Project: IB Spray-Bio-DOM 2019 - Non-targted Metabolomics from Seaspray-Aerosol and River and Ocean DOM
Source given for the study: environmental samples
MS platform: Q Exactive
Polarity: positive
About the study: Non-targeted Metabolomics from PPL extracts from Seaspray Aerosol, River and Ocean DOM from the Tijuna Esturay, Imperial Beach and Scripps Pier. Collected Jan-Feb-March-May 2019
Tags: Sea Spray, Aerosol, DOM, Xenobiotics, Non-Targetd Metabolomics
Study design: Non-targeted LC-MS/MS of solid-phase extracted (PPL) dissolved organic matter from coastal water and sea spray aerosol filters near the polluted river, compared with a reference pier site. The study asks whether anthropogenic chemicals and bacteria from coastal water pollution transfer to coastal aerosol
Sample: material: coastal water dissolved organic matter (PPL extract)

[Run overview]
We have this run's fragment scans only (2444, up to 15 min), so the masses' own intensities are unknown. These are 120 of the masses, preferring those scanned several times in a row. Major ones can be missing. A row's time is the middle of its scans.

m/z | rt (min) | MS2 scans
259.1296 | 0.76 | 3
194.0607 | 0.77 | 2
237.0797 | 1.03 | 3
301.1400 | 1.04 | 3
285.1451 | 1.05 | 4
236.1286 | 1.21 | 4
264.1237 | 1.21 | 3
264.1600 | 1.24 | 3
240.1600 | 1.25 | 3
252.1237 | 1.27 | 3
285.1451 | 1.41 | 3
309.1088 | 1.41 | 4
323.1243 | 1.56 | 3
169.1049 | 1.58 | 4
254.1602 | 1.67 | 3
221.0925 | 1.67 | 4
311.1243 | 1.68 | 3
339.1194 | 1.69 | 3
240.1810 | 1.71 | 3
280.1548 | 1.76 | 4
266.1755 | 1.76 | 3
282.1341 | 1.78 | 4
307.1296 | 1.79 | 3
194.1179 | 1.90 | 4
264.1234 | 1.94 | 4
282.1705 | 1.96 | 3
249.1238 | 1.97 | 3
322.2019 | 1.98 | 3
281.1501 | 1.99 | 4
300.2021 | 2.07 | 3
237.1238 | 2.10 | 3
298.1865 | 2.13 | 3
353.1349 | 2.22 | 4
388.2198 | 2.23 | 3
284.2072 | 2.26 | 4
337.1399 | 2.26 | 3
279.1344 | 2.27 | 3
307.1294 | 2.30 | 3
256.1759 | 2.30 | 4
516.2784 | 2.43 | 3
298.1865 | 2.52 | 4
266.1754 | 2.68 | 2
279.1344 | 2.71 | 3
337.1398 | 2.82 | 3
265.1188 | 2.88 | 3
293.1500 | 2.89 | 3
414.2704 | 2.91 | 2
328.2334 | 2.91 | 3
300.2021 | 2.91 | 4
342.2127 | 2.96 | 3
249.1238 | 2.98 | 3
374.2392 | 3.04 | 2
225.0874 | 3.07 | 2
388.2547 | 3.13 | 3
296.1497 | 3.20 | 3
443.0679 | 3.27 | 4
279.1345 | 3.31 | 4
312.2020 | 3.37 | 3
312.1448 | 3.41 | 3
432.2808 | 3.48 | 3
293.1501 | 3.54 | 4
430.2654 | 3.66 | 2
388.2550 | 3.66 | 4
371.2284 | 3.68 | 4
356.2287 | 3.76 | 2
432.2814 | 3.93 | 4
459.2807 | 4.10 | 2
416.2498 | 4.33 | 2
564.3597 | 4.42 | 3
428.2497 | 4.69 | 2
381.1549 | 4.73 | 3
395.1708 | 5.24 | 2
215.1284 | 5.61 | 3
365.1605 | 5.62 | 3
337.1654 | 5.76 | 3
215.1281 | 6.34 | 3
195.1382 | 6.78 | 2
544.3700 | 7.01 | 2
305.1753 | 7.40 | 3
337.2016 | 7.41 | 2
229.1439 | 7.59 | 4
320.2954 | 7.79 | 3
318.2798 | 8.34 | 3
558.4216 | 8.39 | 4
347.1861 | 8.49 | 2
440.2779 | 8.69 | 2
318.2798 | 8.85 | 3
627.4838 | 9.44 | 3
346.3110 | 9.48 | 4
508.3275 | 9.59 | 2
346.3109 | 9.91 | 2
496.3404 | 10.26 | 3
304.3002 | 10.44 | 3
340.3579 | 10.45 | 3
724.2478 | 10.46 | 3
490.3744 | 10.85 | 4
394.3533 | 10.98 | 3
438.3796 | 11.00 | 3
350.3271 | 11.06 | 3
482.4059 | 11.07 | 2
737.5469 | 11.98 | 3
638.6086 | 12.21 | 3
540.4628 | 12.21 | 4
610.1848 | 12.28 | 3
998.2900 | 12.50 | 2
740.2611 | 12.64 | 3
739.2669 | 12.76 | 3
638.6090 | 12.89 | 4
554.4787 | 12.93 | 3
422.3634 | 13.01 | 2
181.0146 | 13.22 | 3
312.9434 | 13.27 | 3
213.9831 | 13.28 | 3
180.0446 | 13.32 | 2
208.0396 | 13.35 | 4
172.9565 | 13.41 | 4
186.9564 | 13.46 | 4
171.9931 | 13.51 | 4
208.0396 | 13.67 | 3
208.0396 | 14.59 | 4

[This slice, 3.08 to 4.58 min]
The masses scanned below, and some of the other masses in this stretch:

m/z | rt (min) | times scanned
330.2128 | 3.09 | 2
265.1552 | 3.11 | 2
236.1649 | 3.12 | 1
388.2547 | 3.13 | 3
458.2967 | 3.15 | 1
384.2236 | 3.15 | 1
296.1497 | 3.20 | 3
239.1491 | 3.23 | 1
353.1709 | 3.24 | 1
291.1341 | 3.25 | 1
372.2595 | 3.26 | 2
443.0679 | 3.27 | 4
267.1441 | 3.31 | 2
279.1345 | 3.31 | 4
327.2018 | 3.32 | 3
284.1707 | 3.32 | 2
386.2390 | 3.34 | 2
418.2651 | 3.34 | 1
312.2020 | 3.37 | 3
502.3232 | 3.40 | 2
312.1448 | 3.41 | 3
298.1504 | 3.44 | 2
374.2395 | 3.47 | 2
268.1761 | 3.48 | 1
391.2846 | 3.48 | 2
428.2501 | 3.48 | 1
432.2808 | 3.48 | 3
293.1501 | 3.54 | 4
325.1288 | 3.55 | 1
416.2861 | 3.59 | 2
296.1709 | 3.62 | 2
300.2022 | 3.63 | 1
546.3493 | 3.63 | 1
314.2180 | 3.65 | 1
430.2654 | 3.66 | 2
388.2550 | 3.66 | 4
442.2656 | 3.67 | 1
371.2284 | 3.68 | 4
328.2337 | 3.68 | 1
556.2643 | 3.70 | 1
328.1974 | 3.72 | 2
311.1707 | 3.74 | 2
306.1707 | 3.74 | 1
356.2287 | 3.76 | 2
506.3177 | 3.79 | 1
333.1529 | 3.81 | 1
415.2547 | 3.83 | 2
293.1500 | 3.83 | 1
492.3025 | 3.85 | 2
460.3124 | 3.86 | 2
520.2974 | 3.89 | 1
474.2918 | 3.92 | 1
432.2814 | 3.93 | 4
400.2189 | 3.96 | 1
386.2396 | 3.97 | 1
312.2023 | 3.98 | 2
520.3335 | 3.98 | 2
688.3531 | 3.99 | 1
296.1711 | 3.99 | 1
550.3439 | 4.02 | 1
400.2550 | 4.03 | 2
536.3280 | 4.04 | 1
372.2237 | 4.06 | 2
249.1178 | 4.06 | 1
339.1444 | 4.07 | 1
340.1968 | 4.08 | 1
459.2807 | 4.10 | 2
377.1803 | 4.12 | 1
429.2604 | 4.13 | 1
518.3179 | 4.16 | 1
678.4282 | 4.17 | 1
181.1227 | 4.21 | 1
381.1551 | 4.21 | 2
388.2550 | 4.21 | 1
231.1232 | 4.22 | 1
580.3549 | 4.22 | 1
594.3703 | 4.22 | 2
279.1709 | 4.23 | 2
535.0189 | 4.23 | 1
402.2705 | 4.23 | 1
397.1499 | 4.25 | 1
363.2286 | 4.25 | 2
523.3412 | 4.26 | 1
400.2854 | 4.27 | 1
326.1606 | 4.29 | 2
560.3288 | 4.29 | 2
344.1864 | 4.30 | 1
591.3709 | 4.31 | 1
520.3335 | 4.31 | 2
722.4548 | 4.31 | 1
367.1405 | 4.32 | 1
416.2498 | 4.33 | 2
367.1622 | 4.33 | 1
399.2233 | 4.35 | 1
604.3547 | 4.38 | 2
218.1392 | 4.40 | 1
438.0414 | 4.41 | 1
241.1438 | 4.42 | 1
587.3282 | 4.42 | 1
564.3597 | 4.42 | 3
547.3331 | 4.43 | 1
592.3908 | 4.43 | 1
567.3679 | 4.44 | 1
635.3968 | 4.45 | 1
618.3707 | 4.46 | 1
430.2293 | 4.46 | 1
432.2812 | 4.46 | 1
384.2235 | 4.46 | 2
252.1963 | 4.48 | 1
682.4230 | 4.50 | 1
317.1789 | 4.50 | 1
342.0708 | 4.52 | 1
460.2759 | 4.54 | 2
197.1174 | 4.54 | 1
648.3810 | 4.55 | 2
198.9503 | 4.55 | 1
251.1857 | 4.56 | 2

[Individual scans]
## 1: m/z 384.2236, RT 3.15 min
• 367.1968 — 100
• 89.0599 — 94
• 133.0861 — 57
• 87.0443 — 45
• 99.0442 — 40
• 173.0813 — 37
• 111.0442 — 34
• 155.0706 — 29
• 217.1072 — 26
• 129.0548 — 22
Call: Ion C16H34NO9+, likely [M+NH4]+ of C16H30O9; structure open. Confidence 0.93.
Annotated peaks: 87.0443 C4H7O2+; 89.0599 C4H9O2+; 99.0442 C5H7O2+; 111.0442 C6H7O2+; 129.0548 C6H9O3+; 133.0861 C6H13O3+; 155.0706 C8H11O3+; 173.0813 C8H13O4+; 367.1968 C16H31O9+
Chance of each structure for C16H30O9 [M+NH4]+: 0.17 OCCOCCOCCOCCOCCOC1COC2C(O)COC12 (in silico); 0.83 something else

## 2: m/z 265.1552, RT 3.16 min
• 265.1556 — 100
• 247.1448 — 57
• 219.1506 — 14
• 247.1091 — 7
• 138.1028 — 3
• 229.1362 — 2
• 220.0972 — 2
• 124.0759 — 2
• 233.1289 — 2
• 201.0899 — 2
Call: Ion formula C14H21N2O3+; adduct and structure open. Confidence 1.00.
Annotated peaks: 247.1448 C14H19N2O2+; 265.1556 C14H21N2O3+ precursor

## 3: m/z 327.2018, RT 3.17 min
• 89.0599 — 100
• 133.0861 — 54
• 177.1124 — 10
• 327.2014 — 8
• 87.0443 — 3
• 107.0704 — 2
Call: Ion formula C14H31O8+; adduct and structure open. Confidence 1.00.
Annotated peaks: 89.0599 C4H9O2+; 133.0861 C6H13O3+; 177.1124 C8H17O4+; 327.2014 C14H31O8+ precursor

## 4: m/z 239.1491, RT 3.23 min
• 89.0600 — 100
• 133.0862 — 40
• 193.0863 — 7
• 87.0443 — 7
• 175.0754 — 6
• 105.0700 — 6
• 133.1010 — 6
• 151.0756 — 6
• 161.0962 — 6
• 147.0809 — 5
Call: Ion C10H23O6+, likely [M+H]+ of C10H22O6; structure open. Confidence 0.92.
Annotated peaks: 87.0443 C4H7O2+; 89.0600 C4H9O2+; 105.0700 C8H9+; 133.0862 C6H13O3+; 151.0756 C9H11O2+
Chance of each structure for C10H22O6 [M+H]+: 0.40 pentaethylene glycol, OCCOCCOCCOCCOCCO; 0.60 something else

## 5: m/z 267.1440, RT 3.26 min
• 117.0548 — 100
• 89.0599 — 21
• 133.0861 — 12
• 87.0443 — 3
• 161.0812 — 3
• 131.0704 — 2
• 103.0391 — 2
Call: Ion formula C11H23O7+; adduct and structure open. Confidence 1.00.
Annotated peaks: 89.0599 C4H9O2+; 117.0548 C5H9O3+; 133.0861 C6H13O3+

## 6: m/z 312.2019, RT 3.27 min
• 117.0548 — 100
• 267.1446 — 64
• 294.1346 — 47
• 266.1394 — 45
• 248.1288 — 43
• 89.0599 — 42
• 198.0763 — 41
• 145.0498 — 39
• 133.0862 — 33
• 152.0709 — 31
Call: Ion formula C13H30NO7+; adduct and structure open. Confidence 0.97.
Annotated peaks: 89.0599 C4H9O2+; 117.0548 C5H9O3+; 133.0862 C6H13O3+; 145.0498 C6H9O4+; 152.0709 C8H10NO2+; 267.1446 C11H23O7+

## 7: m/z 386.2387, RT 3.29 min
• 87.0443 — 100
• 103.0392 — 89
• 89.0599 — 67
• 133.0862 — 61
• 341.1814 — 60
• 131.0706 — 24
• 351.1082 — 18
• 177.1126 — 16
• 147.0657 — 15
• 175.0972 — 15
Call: Ion C16H36NO9+, likely [M+NH4]+ of C16H32O9; structure open. Confidence 0.96.
Annotated peaks: 87.0443 C4H7O2+; 89.0599 C4H9O2+; 103.0392 C4H7O3+; 131.0706 C6H11O3+; 133.0862 C6H13O3+; 147.0657 C6H11O4+; 175.0972 C8H15O4+; 177.1126 C8H17O4+; 341.1814 C14H29O9+
Chance of each structure for C16H32O9 [M+NH4]+: 0.16 CCOC(=O)COCCOCCOCCOCCOCCOCCO; 0.84 something else

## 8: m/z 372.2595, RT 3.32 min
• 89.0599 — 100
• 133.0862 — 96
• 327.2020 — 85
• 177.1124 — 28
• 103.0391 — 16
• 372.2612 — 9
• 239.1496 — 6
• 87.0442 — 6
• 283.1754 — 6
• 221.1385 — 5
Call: Ion C16H38NO8+, likely [M+NH4]+ of C16H34O8; structure open. Confidence 0.96. Likely class: Organooxygen compounds.
Annotated peaks: 87.0442 C4H7O2+; 89.0599 C4H9O2+; 103.0391 C4H7O3+; 133.0862 C6H13O3+; 177.1124 C8H17O4+; 239.1496 C10H23O6+; 283.1754 C12H27O7+; 327.2020 C14H31O8+; 372.2612 C16H38NO8+ precursor
Chance of each structure for C16H34O8 [M+NH4]+: 0.20 CCOCCOCCOCCOCCOCCOCCOCCO; 0.80 something else

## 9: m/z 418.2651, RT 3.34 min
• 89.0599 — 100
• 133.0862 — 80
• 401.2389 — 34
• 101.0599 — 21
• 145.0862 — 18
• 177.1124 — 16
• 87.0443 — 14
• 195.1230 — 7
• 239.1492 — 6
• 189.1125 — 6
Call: Ion C17H40NO10+, likely [M+NH4]+ of C17H36O10; structure open. Confidence 0.99.
Annotated peaks: 87.0443 C4H7O2+; 89.0599 C4H9O2+; 101.0599 C5H9O2+; 133.0862 C6H13O3+; 145.0862 C7H13O3+; 177.1124 C8H17O4+; 189.1125 C9H17O4+; 195.1230 C8H19O5+; 239.1492 C10H23O6+; 401.2389 C17H37O10+
Chance of each structure for C17H36O10 [M+NH4]+: 0.08 OCCOCCOCCOCCOCCOCC(O)COCCOCCO (in silico); 0.07 OCCOCCOCCOCCOCC(O)COCCOCCOCCO (in silico); 0.85 something else

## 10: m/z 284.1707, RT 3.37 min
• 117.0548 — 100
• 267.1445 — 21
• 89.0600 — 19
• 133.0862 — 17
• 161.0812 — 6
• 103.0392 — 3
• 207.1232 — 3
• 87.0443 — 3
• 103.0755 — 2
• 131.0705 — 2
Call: Tentatively COC(=O)COCCOCCOCCOCCO (C11H22O7, [M+NH4]+). Confidence 0.69.
Annotated peaks: 89.0600 C4H9O2+; 117.0548 C5H9O3+; 133.0862 C6H13O3+; 267.1445 C11H23O7+
Chance of each structure for C11H22O7 [M+NH4]+: 0.69 COC(=O)COCCOCCOCCOCCO; 0.31 something else

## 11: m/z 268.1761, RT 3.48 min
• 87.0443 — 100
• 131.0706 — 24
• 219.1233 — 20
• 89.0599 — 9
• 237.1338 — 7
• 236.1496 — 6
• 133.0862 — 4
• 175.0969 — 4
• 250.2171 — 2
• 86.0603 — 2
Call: Ion C11H26NO6+, likely [M+NH4]+ of C11H22O6; structure open. Confidence 0.98.
Annotated peaks: 87.0443 C4H7O2+; 89.0599 C4H9O2+; 131.0706 C6H11O3+; 219.1233 C10H19O5+; 236.1496 C10H22NO5+; 237.1338 C10H21O6+
Chance of each structure for C11H22O6 [M+NH4]+: 0.12 methyl 3-[2-[2-(2-methoxyethoxy)ethoxy]ethoxy]propanoate, COCCOCCOCCOCCC(=O)OC; 0.88 something else

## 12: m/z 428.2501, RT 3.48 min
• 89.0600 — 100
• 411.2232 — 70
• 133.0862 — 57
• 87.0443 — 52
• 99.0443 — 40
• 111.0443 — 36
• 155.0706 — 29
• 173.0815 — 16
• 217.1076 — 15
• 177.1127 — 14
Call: Ion C18H38NO10+, likely [M+NH4]+ of C18H34O10; structure open. Confidence 0.98.
Annotated peaks: 87.0443 C4H7O2+; 89.0600 C4H9O2+; 99.0443 C5H7O2+; 111.0443 C6H7O2+; 133.0862 C6H13O3+; 155.0706 C8H11O3+; 173.0815 C8H13O4+; 177.1127 C8H17O4+; 217.1076 C10H17O5+; 411.2232 C18H35O10+

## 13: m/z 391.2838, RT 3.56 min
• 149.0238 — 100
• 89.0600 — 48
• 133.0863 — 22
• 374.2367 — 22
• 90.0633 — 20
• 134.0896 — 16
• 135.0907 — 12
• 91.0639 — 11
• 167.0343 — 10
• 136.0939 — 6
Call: Fragments with one fitting formula: 133.0863 C6H13O3+, 89.0600 C4H9O2+.

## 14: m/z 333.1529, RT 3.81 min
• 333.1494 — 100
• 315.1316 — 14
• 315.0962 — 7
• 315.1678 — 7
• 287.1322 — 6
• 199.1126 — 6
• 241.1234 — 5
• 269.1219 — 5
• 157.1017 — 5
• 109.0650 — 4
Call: Fragments with one fitting formula: 157.1017 C12H13+, 109.0650 C7H9O+.

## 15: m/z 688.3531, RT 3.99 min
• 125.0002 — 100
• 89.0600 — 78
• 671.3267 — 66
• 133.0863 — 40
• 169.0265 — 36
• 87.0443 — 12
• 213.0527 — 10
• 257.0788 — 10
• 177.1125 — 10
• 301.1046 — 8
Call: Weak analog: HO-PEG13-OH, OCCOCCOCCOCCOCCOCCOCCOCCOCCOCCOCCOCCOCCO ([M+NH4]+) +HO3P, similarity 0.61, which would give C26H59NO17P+. Ranked ion formulas (unconfirmed): C31H55NNaO14+, score 0.18. Losses from the precursor: NH3 to 671.3267. Fragments with one fitting formula: 133.0863 C6H13O3+, 89.0600 C4H9O2+, 87.0443 C4H7O2+.

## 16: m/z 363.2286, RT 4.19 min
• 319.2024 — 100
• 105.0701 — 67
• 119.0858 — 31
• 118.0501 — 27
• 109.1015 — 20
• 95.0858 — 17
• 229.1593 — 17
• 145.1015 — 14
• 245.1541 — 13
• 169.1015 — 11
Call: Ranked ion formulas (unconfirmed): C20H31N2O4+, score 0.72. If C20H31N2O4+: peaks explained: 319.2024 C18H27N2O3+, 245.1541 C16H21O2+, 229.1593 C16H21O+, 169.1015 C13H13+, 145.1015 C11H13+, 119.0858 C9H11+, 118.0501 C4H8NO3+, 109.1015 C8H13+, 105.0701 C8H9+, 95.0858 C7H11+.

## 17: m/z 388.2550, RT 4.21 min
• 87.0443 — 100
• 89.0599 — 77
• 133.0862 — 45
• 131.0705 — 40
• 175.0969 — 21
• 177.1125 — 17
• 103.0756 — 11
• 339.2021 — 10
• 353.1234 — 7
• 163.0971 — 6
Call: [M+NH4]+ of C16H34O9; a weak lead is COC(COCCOCCOCCOCCOCCOCCO)OC or something close to it. Confidence 0.51.
Annotated peaks: 87.0443 C4H7O2+; 89.0599 C4H9O2+; 103.0756 C5H11O2+; 131.0705 C6H11O3+; 133.0862 C6H13O3+; 163.0971 C7H15O4+; 175.0969 C8H15O4+; 177.1125 C8H17O4+; 339.2021 C15H31O8+

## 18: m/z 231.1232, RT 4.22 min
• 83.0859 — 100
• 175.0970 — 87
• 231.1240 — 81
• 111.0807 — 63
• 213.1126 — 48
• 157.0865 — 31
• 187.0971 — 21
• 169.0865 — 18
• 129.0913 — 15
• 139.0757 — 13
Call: Tentatively the lipid MG 8:1;O2 (C11H20O6, [M+H-H2O]+). Confidence 0.74.
Annotated peaks: 83.0859 C6H11+; 111.0807 C7H11O+; 129.0913 C7H13O2+; 139.0757 C8H11O2+; 157.0865 C8H13O3+; 169.0865 C9H13O3+; 175.0970 C8H15O4+; 187.0971 C9H15O4+; 213.1126 C11H17O4+; 231.1240 C11H19O5+ precursor

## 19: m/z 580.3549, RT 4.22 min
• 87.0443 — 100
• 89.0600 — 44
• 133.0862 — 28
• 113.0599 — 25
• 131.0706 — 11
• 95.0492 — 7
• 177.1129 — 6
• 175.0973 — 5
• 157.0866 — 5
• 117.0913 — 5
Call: Best ion formula, uncertain: C24H54NO14+. Confidence 0.66.
Annotated peaks: 87.0443 C4H7O2+; 89.0600 C4H9O2+; 95.0492 C6H7O+; 113.0599 C6H9O2+; 117.0913 C6H13O2+; 131.0706 C6H11O3+; 133.0862 C6H13O3+; 157.0866 C8H13O3+; 175.0973 C8H15O4+; 177.1129 C8H17O4+
Chance of each structure for C24H50O14 [M+NH4]+: 0.20 OCCOCCOCCOCCOCCOCCOCCOCCOCCOCCOCCOCCOO; 0.04 OCCOCCOCCOCCOCCOCCOOCCOCCOCCOCCOCCOCCO; 0.76 something else

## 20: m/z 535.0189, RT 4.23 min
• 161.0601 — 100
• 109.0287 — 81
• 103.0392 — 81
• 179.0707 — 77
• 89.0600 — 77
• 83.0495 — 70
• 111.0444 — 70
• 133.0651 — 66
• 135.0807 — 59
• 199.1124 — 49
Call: Ranked ion formulas (unconfirmed): C22H17O12P2+, score 0.08. Fragments with one fitting formula: 135.0807 C9H11O+, 111.0444 C6H7O2+, 109.0287 C6H5O2+, 103.0392 C4H7O3+, 89.0600 C4H9O2+, 83.0495 C5H7O+.

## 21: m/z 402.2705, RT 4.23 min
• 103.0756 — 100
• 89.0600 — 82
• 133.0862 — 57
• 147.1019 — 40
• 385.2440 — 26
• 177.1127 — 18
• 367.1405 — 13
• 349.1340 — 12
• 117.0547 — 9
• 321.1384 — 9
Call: [M+NH4]+ of C17H36O9; a weak lead is COCCOCCOCCOCCOCCOCCOCCOCCO or something close to it. Confidence 0.52.
Annotated peaks: 89.0600 C4H9O2+; 103.0756 C5H11O2+; 117.0547 C5H9O3+; 133.0862 C6H13O3+; 147.1019 C7H15O3+; 177.1127 C8H17O4+; 385.2440 C17H37O9+
Chance of each structure for C17H36O9 [M+NH4]+: 0.35 COCCOCCOCCOCCOCCOCCOCCOCCO; 0.65 something else

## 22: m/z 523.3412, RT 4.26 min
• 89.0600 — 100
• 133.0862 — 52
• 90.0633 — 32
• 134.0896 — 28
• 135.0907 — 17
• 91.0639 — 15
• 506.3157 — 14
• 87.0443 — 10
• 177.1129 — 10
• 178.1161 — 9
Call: Losses from the precursor: NH3 to 506.3157. Fragments with one fitting formula: 133.0862 C6H13O3+, 89.0600 C4H9O2+, 87.0443 C4H7O2+.

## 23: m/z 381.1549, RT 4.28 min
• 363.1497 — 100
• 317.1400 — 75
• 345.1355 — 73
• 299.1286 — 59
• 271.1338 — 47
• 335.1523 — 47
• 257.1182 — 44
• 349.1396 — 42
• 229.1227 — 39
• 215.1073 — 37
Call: Losses from the precursor: CH2O2 + H2O to 317.1400.

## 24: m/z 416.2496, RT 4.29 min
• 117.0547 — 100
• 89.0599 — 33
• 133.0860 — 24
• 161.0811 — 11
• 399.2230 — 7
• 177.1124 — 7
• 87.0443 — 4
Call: [M+NH4]+ of C17H34O10; a weak lead is COC(=O)COCCOCCOCCOCCOCCOCCOCCO or something close to it. Confidence 0.52. Likely class: Carboxylic acids and derivatives.
Annotated peaks: 87.0443 C4H7O2+; 89.0599 C4H9O2+; 117.0547 C5H9O3+; 133.0860 C6H13O3+; 161.0811 C7H13O4+; 177.1124 C8H17O4+; 399.2230 C17H35O10+
Chance of each structure for C17H34O10 [M+NH4]+: 0.38 COC(=O)COCCOCCOCCOCCOCCOCCOCCO; 0.62 something else

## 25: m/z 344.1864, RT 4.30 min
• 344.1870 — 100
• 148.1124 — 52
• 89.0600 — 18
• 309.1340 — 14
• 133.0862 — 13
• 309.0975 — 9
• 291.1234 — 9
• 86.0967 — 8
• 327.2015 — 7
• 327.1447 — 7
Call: Best ion formula, uncertain: C20H26NO4+. Confidence 0.85.
Annotated peaks: 86.0967 C5H12N+; 148.1124 C10H14N+; 344.1870 C20H26NO4+ precursor

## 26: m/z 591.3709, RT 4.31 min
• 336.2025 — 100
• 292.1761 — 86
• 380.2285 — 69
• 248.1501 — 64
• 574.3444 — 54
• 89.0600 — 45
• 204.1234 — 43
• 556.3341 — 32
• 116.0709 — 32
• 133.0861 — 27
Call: Best ion formula, uncertain: C25H55N2O13+. This ion alone may not settle the call. Confidence 0.72.
Annotated peaks: 89.0600 C4H9O2+; 116.0709 C5H10NO2+; 133.0861 C6H13O3+; 204.1234 C9H18NO4+; 248.1501 C11H22NO5+; 292.1761 C13H26NO6+; 556.3341 C25H50NO12+; 574.3444 C25H52NO13+

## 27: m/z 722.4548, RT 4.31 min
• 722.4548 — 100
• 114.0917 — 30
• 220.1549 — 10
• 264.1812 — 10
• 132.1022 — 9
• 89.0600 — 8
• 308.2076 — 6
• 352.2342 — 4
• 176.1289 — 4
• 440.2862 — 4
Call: Ranked ion formulas (unconfirmed): C32H68NO16+, score 0.53. If C32H68NO16+: assigned product ions: 440.2862 C20H42NO9+, 352.2342 C16H34NO7+, 308.2076 C14H30NO6+, 264.1812 C12H26NO5+, 220.1549 C10H22NO4+, 176.1289 C8H18NO3+, 89.0600 C4H9O2+.

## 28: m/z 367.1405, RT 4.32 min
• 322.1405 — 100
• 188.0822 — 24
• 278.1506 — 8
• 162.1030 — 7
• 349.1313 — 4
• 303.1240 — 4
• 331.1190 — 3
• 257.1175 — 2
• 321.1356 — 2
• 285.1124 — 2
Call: Best ion formula, uncertain: C18H23O8+. A better scan would help confirm this.

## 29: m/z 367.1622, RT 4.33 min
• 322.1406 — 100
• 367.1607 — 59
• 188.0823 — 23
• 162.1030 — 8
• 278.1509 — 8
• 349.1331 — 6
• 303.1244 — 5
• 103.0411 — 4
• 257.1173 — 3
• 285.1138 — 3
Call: Best ion formula, uncertain: C16H23N4O6+. Confidence 0.76.
Annotated peaks: 162.1030 C9H12N3+; 188.0823 C10H10N3O+; 278.1509 C14H20N3O3+; 322.1406 C15H20N3O5+; 367.1607 C16H23N4O6+ precursor

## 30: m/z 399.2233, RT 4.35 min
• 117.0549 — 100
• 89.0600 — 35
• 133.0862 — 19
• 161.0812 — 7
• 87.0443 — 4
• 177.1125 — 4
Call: Elutes with scan 24, and together they fit one molecule, C17H34O10, as [M+NH4]+ there and [M+H]+ here. Tentatively COC(=O)COCCOCCOCCOCCOCCOCCOCCO (C17H34O10, [M+H]+). Confidence 0.60.
Annotated peaks: 89.0600 C4H9O2+; 117.0549 C5H9O3+; 133.0862 C6H13O3+; 161.0812 C7H13O4+
Chance of each structure for C17H34O10 [M+H]+: 0.60 COC(=O)COCCOCCOCCOCCOCCOCCOCCO; 0.05 O=C(O)CCOCCOCCOCCOCCOCCOCCOCCO; 0.35 something else

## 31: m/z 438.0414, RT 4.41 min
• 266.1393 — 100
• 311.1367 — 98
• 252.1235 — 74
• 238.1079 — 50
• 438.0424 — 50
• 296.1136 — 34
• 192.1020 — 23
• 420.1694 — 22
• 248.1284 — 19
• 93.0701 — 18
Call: Fragments with one fitting formula: 93.0701 C7H9+.

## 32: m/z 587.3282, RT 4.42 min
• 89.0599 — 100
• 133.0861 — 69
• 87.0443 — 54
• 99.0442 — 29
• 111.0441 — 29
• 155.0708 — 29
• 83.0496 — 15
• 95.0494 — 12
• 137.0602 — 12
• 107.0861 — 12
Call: Ion C26H51O14+, likely [M+H]+ of C26H50O14; structure open. Confidence 0.85.
Annotated peaks: 83.0496 C5H7O+; 87.0443 C4H7O2+; 89.0599 C4H9O2+; 95.0494 C6H7O+; 99.0442 C5H7O2+; 107.0861 C8H11+; 111.0441 C6H7O2+; 133.0861 C6H13O3+; 137.0602 C8H9O2+; 155.0708 C8H11O3+
Chance of each structure for C26H50O14 [M+H]+: 0.09 OCCOCCOCCOCCOCCOC1COC2C(OCCOCCOCCOCCOCCO)COC12 (in silico); 0.04 O=C(CCCCC(=O)OCCOCCOCCOCCOCCO)OCCOCCOCCOCCOCCO (in silico); 0.87 something else

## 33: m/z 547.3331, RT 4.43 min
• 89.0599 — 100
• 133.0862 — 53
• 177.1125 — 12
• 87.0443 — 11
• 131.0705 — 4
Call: [M+H]+ of C24H50O13, probably dodecaethylene glycol, OCCOCCOCCOCCOCCOCCOCCOCCOCCOCCOCCOCCO. Confidence 0.84. Likely class: Organooxygen compounds.
Annotated peaks: 87.0443 C4H7O2+; 89.0599 C4H9O2+; 133.0862 C6H13O3+; 177.1125 C8H17O4+
Chance of each structure for C24H50O13 [M+H]+: 0.84 dodecaethylene glycol, OCCOCCOCCOCCOCCOCCOCCOCCOCCOCCOCCOCCO; 0.16 something else

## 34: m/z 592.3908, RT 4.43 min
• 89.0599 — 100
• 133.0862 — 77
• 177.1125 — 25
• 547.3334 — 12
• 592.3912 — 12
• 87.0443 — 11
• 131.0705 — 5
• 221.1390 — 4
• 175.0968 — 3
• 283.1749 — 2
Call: Ion C26H58NO13+, likely [M+NH4]+ of C26H54O13; structure open. Confidence 0.77.
Annotated peaks: 87.0443 C4H7O2+; 89.0599 C4H9O2+; 131.0705 C6H11O3+; 133.0862 C6H13O3+; 177.1125 C8H17O4+; 547.3334 C24H51O13+; 592.3912 C26H58NO13+ precursor
Chance of each structure for C26H54O13 [M+NH4]+: 0.43 CCOCCOCCOCCOCCOCCOCCOCCOCCOCCOCCOCCOCCO; 0.05 OCCOCCOCCOCCOCCOCCCCOCCOCCOCCOCCOCCOCCO; 0.52 something else

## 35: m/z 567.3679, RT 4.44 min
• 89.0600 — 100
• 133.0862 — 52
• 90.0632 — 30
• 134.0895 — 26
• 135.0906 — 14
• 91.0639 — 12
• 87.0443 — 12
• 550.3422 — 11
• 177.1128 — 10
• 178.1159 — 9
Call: Losses from the precursor: NH3 to 550.3422. Fragments with one fitting formula: 133.0862 C6H13O3+, 89.0600 C4H9O2+, 87.0443 C4H7O2+.

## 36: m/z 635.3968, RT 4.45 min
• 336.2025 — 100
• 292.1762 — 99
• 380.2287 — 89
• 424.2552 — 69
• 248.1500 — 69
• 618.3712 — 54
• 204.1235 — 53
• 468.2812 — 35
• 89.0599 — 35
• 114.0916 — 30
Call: Best ion formula, uncertain: C27H59N2O14+. This ion alone may not settle the call. Confidence 0.80.
Annotated peaks: 89.0599 C4H9O2+; 114.0916 C6H12NO+; 204.1235 C9H18NO4+; 248.1500 C11H22NO5+; 292.1762 C13H26NO6+; 336.2025 C15H30NO7+; 618.3712 C27H56NO14+

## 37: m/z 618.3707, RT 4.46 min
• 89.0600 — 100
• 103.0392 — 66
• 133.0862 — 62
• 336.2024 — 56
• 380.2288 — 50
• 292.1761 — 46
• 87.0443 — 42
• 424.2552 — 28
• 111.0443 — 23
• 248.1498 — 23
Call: Best ion formula, uncertain: C27H56NO14+. Confidence 0.82.
Annotated peaks: 87.0443 C4H7O2+; 89.0600 C4H9O2+; 103.0392 C4H7O3+; 111.0443 C6H7O2+; 133.0862 C6H13O3+; 248.1498 C11H22NO5+; 292.1761 C13H26NO6+; 336.2024 C15H30NO7+; 380.2288 C17H34NO8+; 424.2552 C19H38NO9+

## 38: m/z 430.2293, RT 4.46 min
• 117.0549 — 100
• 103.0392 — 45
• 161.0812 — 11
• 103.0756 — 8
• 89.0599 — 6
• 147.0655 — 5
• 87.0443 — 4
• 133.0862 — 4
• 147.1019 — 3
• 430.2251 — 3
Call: [M+NH4]+ of C17H32O11, probably COC(=O)COCCOCCOCCOCCOCCOCCOCC(=O)O. Confidence 0.74.
Annotated peaks: 87.0443 C4H7O2+; 89.0599 C4H9O2+; 103.0392 C4H7O3+; 103.0756 C5H11O2+; 117.0549 C5H9O3+; 133.0862 C6H13O3+; 147.0655 C6H11O4+; 161.0812 C7H13O4+; 430.2251 C17H36NO11+ precursor
Chance of each structure for C17H32O11 [M+NH4]+: 0.74 COC(=O)COCCOCCOCCOCCOCCOCCOCC(=O)O; 0.26 something else

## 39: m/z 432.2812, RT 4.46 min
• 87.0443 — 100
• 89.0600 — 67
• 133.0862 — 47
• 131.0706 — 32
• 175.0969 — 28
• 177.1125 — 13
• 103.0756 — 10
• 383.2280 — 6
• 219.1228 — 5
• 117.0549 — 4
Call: [M+NH4]+ of C18H38O10, probably Nonaethylene glycol, OCCOCCOCCOCCOCCOCCOCCOCCOCCO. Confidence 0.76.
Annotated peaks: 87.0443 C4H7O2+; 89.0600 C4H9O2+; 103.0756 C5H11O2+; 131.0706 C6H11O3+; 133.0862 C6H13O3+; 175.0969 C8H15O4+; 177.1125 C8H17O4+; 219.1228 C10H19O5+; 383.2280 C17H35O9+
Chance of each structure for C18H38O10 [M+NH4]+: 0.76 Nonaethylene glycol, OCCOCCOCCOCCOCCOCCOCCOCCOCCO; 0.24 something else

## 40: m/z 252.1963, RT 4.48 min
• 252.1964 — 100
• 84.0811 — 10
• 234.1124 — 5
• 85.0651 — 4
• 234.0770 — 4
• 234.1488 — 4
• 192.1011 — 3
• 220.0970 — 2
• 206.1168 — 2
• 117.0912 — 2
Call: Best ion formula, uncertain: C15H26NO2+.

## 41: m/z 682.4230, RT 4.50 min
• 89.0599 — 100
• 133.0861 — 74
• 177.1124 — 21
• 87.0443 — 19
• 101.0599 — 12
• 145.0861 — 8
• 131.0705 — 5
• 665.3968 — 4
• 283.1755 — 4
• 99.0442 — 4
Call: Ion C29H64NO16+, likely [M+NH4]+ of C29H60O16; structure open. Confidence 0.79.
Annotated peaks: 87.0443 C4H7O2+; 89.0599 C4H9O2+; 101.0599 C5H9O2+; 131.0705 C6H11O3+; 133.0861 C6H13O3+; 145.0861 C7H13O3+; 177.1124 C8H17O4+
Chance of each structure for C29H60O16 [M+NH4]+: 0.09 OCCOCCOCCOCCOCCOCCOCCOCC(O)COCCOCCOCCOCCOCCOCCO (in silico); 0.05 COC(O)COCCOCCOCCOCCOCCOCCOCCOCCOCCOCCOCCOCCOCCO; 0.03 OCCOCCOCCOCCOCCOCCOCC(O)CC(O)COCCOCCOCCOCCOCCOCCO (in silico); 0.83 something else

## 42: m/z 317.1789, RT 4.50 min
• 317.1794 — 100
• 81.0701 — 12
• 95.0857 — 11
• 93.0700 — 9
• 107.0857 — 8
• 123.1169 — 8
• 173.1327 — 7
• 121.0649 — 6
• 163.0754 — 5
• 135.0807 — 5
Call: Best ion formula, uncertain: C16H29O4S+. This ion alone may not settle the call. Confidence 0.66.
Annotated peaks: 81.0701 C6H9+; 93.0700 C7H9+; 95.0857 C7H11+; 107.0857 C8H11+; 121.0649 C8H9O+; 123.1169 C9H15+; 135.0807 C9H11O+; 163.0754 C10H11O2+; 173.1327 C13H17+; 317.1794 C16H29O4S+ precursor

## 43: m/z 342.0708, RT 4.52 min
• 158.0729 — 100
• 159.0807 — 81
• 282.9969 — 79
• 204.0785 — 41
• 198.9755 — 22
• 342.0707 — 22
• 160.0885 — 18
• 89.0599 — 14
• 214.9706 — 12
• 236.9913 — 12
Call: Best ion formula, uncertain: C15H21BrNO3+. Confidence 0.65.
Annotated peaks: 158.0729 C11H10O+•; 159.0807 C11H11O+; 160.0885 C11H12O+•; 198.9755 C8H8BrO+; 204.0785 C12H12O3+•; 214.9706 C8H8BrO2+; 236.9913 C11H10BrO+; 282.9969 C12H12BrO3+; 342.0707 C15H21BrNO3+ precursor

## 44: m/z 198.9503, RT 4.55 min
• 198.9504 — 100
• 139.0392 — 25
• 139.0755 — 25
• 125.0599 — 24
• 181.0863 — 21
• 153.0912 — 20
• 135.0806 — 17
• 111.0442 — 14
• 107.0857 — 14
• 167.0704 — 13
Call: Not annotated.

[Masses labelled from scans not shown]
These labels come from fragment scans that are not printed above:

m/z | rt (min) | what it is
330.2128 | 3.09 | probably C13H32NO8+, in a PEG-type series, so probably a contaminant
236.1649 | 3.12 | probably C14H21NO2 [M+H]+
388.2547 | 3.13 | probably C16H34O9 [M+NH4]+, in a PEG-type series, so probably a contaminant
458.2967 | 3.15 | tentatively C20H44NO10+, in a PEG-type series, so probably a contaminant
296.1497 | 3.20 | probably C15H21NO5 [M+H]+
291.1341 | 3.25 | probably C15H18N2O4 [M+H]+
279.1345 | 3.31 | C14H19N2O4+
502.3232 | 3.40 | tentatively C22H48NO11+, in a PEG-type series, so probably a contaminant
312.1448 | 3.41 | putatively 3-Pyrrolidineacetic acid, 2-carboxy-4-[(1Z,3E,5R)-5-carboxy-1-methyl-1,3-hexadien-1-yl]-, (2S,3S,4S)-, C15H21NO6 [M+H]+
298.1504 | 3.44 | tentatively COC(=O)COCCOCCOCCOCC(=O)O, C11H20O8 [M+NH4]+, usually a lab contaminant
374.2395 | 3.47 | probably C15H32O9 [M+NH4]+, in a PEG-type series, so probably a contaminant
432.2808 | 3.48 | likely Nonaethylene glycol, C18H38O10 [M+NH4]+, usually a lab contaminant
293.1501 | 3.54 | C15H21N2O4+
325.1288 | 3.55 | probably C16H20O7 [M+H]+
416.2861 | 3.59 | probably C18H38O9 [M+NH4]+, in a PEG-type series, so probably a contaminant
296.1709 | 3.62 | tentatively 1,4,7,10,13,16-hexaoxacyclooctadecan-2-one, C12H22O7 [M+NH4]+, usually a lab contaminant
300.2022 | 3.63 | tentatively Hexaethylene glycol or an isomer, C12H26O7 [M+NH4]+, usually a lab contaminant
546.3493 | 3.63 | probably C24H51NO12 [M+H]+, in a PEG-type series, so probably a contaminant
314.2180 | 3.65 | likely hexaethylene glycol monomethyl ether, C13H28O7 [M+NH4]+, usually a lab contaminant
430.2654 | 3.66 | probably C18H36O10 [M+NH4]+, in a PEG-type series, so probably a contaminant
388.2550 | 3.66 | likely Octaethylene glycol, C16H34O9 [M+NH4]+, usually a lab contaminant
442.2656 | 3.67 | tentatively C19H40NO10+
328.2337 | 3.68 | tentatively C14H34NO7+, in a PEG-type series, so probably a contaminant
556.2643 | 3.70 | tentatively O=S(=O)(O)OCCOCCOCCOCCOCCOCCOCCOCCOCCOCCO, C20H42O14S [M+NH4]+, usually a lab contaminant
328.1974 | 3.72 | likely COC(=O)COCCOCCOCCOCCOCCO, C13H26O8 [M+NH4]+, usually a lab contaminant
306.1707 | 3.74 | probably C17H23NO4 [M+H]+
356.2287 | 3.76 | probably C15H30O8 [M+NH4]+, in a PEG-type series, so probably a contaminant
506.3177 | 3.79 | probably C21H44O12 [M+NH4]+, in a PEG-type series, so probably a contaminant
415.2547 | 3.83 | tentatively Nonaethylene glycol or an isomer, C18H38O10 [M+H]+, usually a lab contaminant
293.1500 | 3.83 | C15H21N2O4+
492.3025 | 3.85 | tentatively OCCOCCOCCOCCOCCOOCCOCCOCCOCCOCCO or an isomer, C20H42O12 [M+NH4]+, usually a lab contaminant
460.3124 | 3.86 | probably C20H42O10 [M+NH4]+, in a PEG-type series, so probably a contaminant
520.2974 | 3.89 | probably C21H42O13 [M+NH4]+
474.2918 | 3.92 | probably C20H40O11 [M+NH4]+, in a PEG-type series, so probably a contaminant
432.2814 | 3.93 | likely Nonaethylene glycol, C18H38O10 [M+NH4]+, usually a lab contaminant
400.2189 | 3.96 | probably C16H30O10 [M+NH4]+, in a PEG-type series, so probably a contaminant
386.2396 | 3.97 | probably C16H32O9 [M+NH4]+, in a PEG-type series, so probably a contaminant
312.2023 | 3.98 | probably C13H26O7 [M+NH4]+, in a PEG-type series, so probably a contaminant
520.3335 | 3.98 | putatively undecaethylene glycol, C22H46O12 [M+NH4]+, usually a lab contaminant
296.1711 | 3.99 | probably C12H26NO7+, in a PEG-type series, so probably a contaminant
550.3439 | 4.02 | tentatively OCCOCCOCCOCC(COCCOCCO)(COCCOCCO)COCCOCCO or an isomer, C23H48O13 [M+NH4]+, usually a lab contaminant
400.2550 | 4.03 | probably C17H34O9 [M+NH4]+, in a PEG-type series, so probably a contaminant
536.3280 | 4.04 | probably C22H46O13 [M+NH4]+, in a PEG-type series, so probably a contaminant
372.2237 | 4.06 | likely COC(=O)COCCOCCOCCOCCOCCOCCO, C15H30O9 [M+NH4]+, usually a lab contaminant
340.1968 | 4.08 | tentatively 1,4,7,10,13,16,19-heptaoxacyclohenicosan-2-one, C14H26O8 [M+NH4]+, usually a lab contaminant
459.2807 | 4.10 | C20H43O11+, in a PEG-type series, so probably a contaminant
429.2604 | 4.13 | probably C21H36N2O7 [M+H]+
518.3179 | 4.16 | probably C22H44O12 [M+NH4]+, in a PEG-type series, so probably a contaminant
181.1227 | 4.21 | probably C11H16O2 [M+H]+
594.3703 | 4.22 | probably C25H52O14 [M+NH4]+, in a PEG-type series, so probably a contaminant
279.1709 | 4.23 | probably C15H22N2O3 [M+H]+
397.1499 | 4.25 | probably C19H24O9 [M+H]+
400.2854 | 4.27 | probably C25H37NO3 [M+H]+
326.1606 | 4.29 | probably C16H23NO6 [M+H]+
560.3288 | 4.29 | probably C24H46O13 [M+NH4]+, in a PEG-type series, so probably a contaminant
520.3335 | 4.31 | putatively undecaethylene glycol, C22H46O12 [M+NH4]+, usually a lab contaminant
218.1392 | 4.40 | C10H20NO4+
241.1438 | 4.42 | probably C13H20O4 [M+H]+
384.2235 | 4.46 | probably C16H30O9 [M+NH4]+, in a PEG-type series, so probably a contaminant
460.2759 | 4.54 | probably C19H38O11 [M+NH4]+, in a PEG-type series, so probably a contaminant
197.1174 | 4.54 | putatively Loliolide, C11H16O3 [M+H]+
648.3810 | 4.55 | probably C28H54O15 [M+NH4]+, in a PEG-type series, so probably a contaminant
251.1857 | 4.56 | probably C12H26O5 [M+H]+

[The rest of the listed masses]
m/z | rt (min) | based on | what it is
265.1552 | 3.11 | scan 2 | C14H21N2O3+
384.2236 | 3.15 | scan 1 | probably C16H30O9 [M+NH4]+, in a PEG-type series, so probably a contaminant
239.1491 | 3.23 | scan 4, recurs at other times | probably C10H22O6 [M+H]+ (perhaps background, or a peak's tail)
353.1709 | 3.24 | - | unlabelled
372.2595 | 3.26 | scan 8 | probably C16H34O8 [M+NH4]+, in a PEG-type series, so probably a contaminant
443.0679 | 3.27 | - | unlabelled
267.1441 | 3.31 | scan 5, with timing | probably [M+H]+ of the molecule that gives 284.1707 (tentatively COC(=O)COCCOCCOCCOCCO), usually a lab contaminant
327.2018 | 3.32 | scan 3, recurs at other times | C14H31O8+ (perhaps background, or a peak's tail)
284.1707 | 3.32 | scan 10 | tentatively COC(=O)COCCOCCOCCOCCO, C11H22O7 [M+NH4]+, usually a lab contaminant
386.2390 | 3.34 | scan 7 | probably C16H32O9 [M+NH4]+, in a PEG-type series, so probably a contaminant
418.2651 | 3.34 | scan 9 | probably C17H36O10 [M+NH4]+, in a PEG-type series, so probably a contaminant
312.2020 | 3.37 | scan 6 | C13H30NO7+, in a PEG-type series, so probably a contaminant
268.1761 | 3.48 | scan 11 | probably C11H22O6 [M+NH4]+, in a PEG-type series, so probably a contaminant
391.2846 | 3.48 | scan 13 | unlabelled
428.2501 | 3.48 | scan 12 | probably C18H34O10 [M+NH4]+, in a PEG-type series, so probably a contaminant
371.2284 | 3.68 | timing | probably [M+H]+ of the molecule that gives 388.2550 (likely Octaethylene glycol), usually a lab contaminant
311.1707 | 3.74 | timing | probably [M+H]+ of the molecule that gives 328.1974 (likely COC(=O)COCCOCCOCCOCCOCCO), usually a lab contaminant
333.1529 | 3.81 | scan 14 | unlabelled
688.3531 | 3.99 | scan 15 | unlabelled
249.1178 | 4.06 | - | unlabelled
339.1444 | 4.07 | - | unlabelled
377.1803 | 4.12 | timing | probably [M+Na]+ of the molecule that gives 372.2237 (likely COC(=O)COCCOCCOCCOCCOCCOCCO), usually a lab contaminant
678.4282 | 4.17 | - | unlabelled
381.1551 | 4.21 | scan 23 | unlabelled
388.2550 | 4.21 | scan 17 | tentatively COC(COCCOCCOCCOCCOCCOCCO)OC or an isomer, C16H34O9 [M+NH4]+, usually a lab contaminant
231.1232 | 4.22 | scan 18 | tentatively MG 8:1;O2, C11H20O6 [M+H-H2O]+
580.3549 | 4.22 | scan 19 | tentatively C24H54NO14+, in a PEG-type series, so probably a contaminant
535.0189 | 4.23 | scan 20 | unlabelled
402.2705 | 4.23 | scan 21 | tentatively COCCOCCOCCOCCOCCOCCOCCOCCO or an isomer, C17H36O9 [M+NH4]+, usually a lab contaminant
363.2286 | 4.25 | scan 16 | unlabelled
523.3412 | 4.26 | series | likely a PEG-type polymer or detergent, in a series with steps of C2H4O
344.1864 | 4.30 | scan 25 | tentatively C20H26NO4+
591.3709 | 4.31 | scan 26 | tentatively C25H55N2O13+
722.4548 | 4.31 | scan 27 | unlabelled
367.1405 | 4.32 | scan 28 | tentatively C18H23O8+
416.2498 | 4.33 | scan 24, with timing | probably [M+NH4]+ of the molecule that gives 399.2233 (tentatively COC(=O)COCCOCCOCCOCCOCCOCCOCCO), usually a lab contaminant
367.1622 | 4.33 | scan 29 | tentatively C16H23N4O6+
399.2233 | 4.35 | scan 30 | tentatively COC(=O)COCCOCCOCCOCCOCCOCCOCCO, C17H34O10 [M+H]+, usually a lab contaminant
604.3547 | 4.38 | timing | probably [M+NH4]+ of the molecule that gives 587.3282 (C26H50O14)
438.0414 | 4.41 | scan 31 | unlabelled
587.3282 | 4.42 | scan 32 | probably C26H50O14 [M+H]+
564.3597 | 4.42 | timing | probably [M+NH4]+ of the molecule that gives 547.3331 (likely dodecaethylene glycol), usually a lab contaminant
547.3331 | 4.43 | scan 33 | likely dodecaethylene glycol, C24H50O13 [M+H]+, usually a lab contaminant
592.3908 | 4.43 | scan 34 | probably C26H54O13 [M+NH4]+, in a PEG-type series, so probably a contaminant
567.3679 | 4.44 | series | likely a PEG-type polymer or detergent, in a series with steps of C2H4O
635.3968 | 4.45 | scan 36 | tentatively C27H59N2O14+
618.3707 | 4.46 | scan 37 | tentatively C27H56NO14+
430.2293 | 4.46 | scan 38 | likely COC(=O)COCCOCCOCCOCCOCCOCCOCC(=O)O, C17H32O11 [M+NH4]+, usually a lab contaminant
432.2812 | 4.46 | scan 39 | likely Nonaethylene glycol, C18H38O10 [M+NH4]+, usually a lab contaminant
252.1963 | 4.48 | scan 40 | tentatively C15H26NO2+
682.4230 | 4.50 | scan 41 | probably C29H60O16 [M+NH4]+, in a PEG-type series, so probably a contaminant
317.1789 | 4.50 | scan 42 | tentatively C16H29O4S+
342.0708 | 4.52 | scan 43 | tentatively C15H21BrNO3+
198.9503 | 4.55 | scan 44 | unlabelled

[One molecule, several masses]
- At 3.32 min, 2 masses probably come from one molecule, tentatively COC(=O)COCCOCCOCCOCCO (C11H22O7), usually a lab contaminant: 284.1707 [M+NH4]+ and 267.1441 [M+H]+.
- At 3.66 min, 2 masses probably come from one molecule, likely Octaethylene glycol (C16H34O9), usually a lab contaminant: 388.2550 [M+NH4]+ and 371.2284 [M+H]+.
- At 3.72 min, 2 masses probably come from one molecule, likely COC(=O)COCCOCCOCCOCCOCCO (C13H26O8), usually a lab contaminant: 328.1974 [M+NH4]+ and 311.1707 [M+H]+.
- At 4.06 min, 2 masses probably come from one molecule, likely COC(=O)COCCOCCOCCOCCOCCOCCO (C15H30O9), usually a lab contaminant: 372.2237 [M+NH4]+ and 377.1803 [M+Na]+.
- At 4.35 min, 2 masses probably come from one molecule, tentatively COC(=O)COCCOCCOCCOCCOCCOCCOCCO (C17H34O10), usually a lab contaminant: 399.2233 [M+H]+ and 416.2498 [M+NH4]+.
- At 4.42 min, 2 masses probably come from one molecule, C26H50O14: 587.3282 [M+H]+ and 604.3547 [M+NH4]+.
- At 4.43 min, 2 masses probably come from one molecule, likely dodecaethylene glycol (C24H50O13), usually a lab contaminant: 547.3331 [M+H]+ and 564.3597 [M+NH4]+.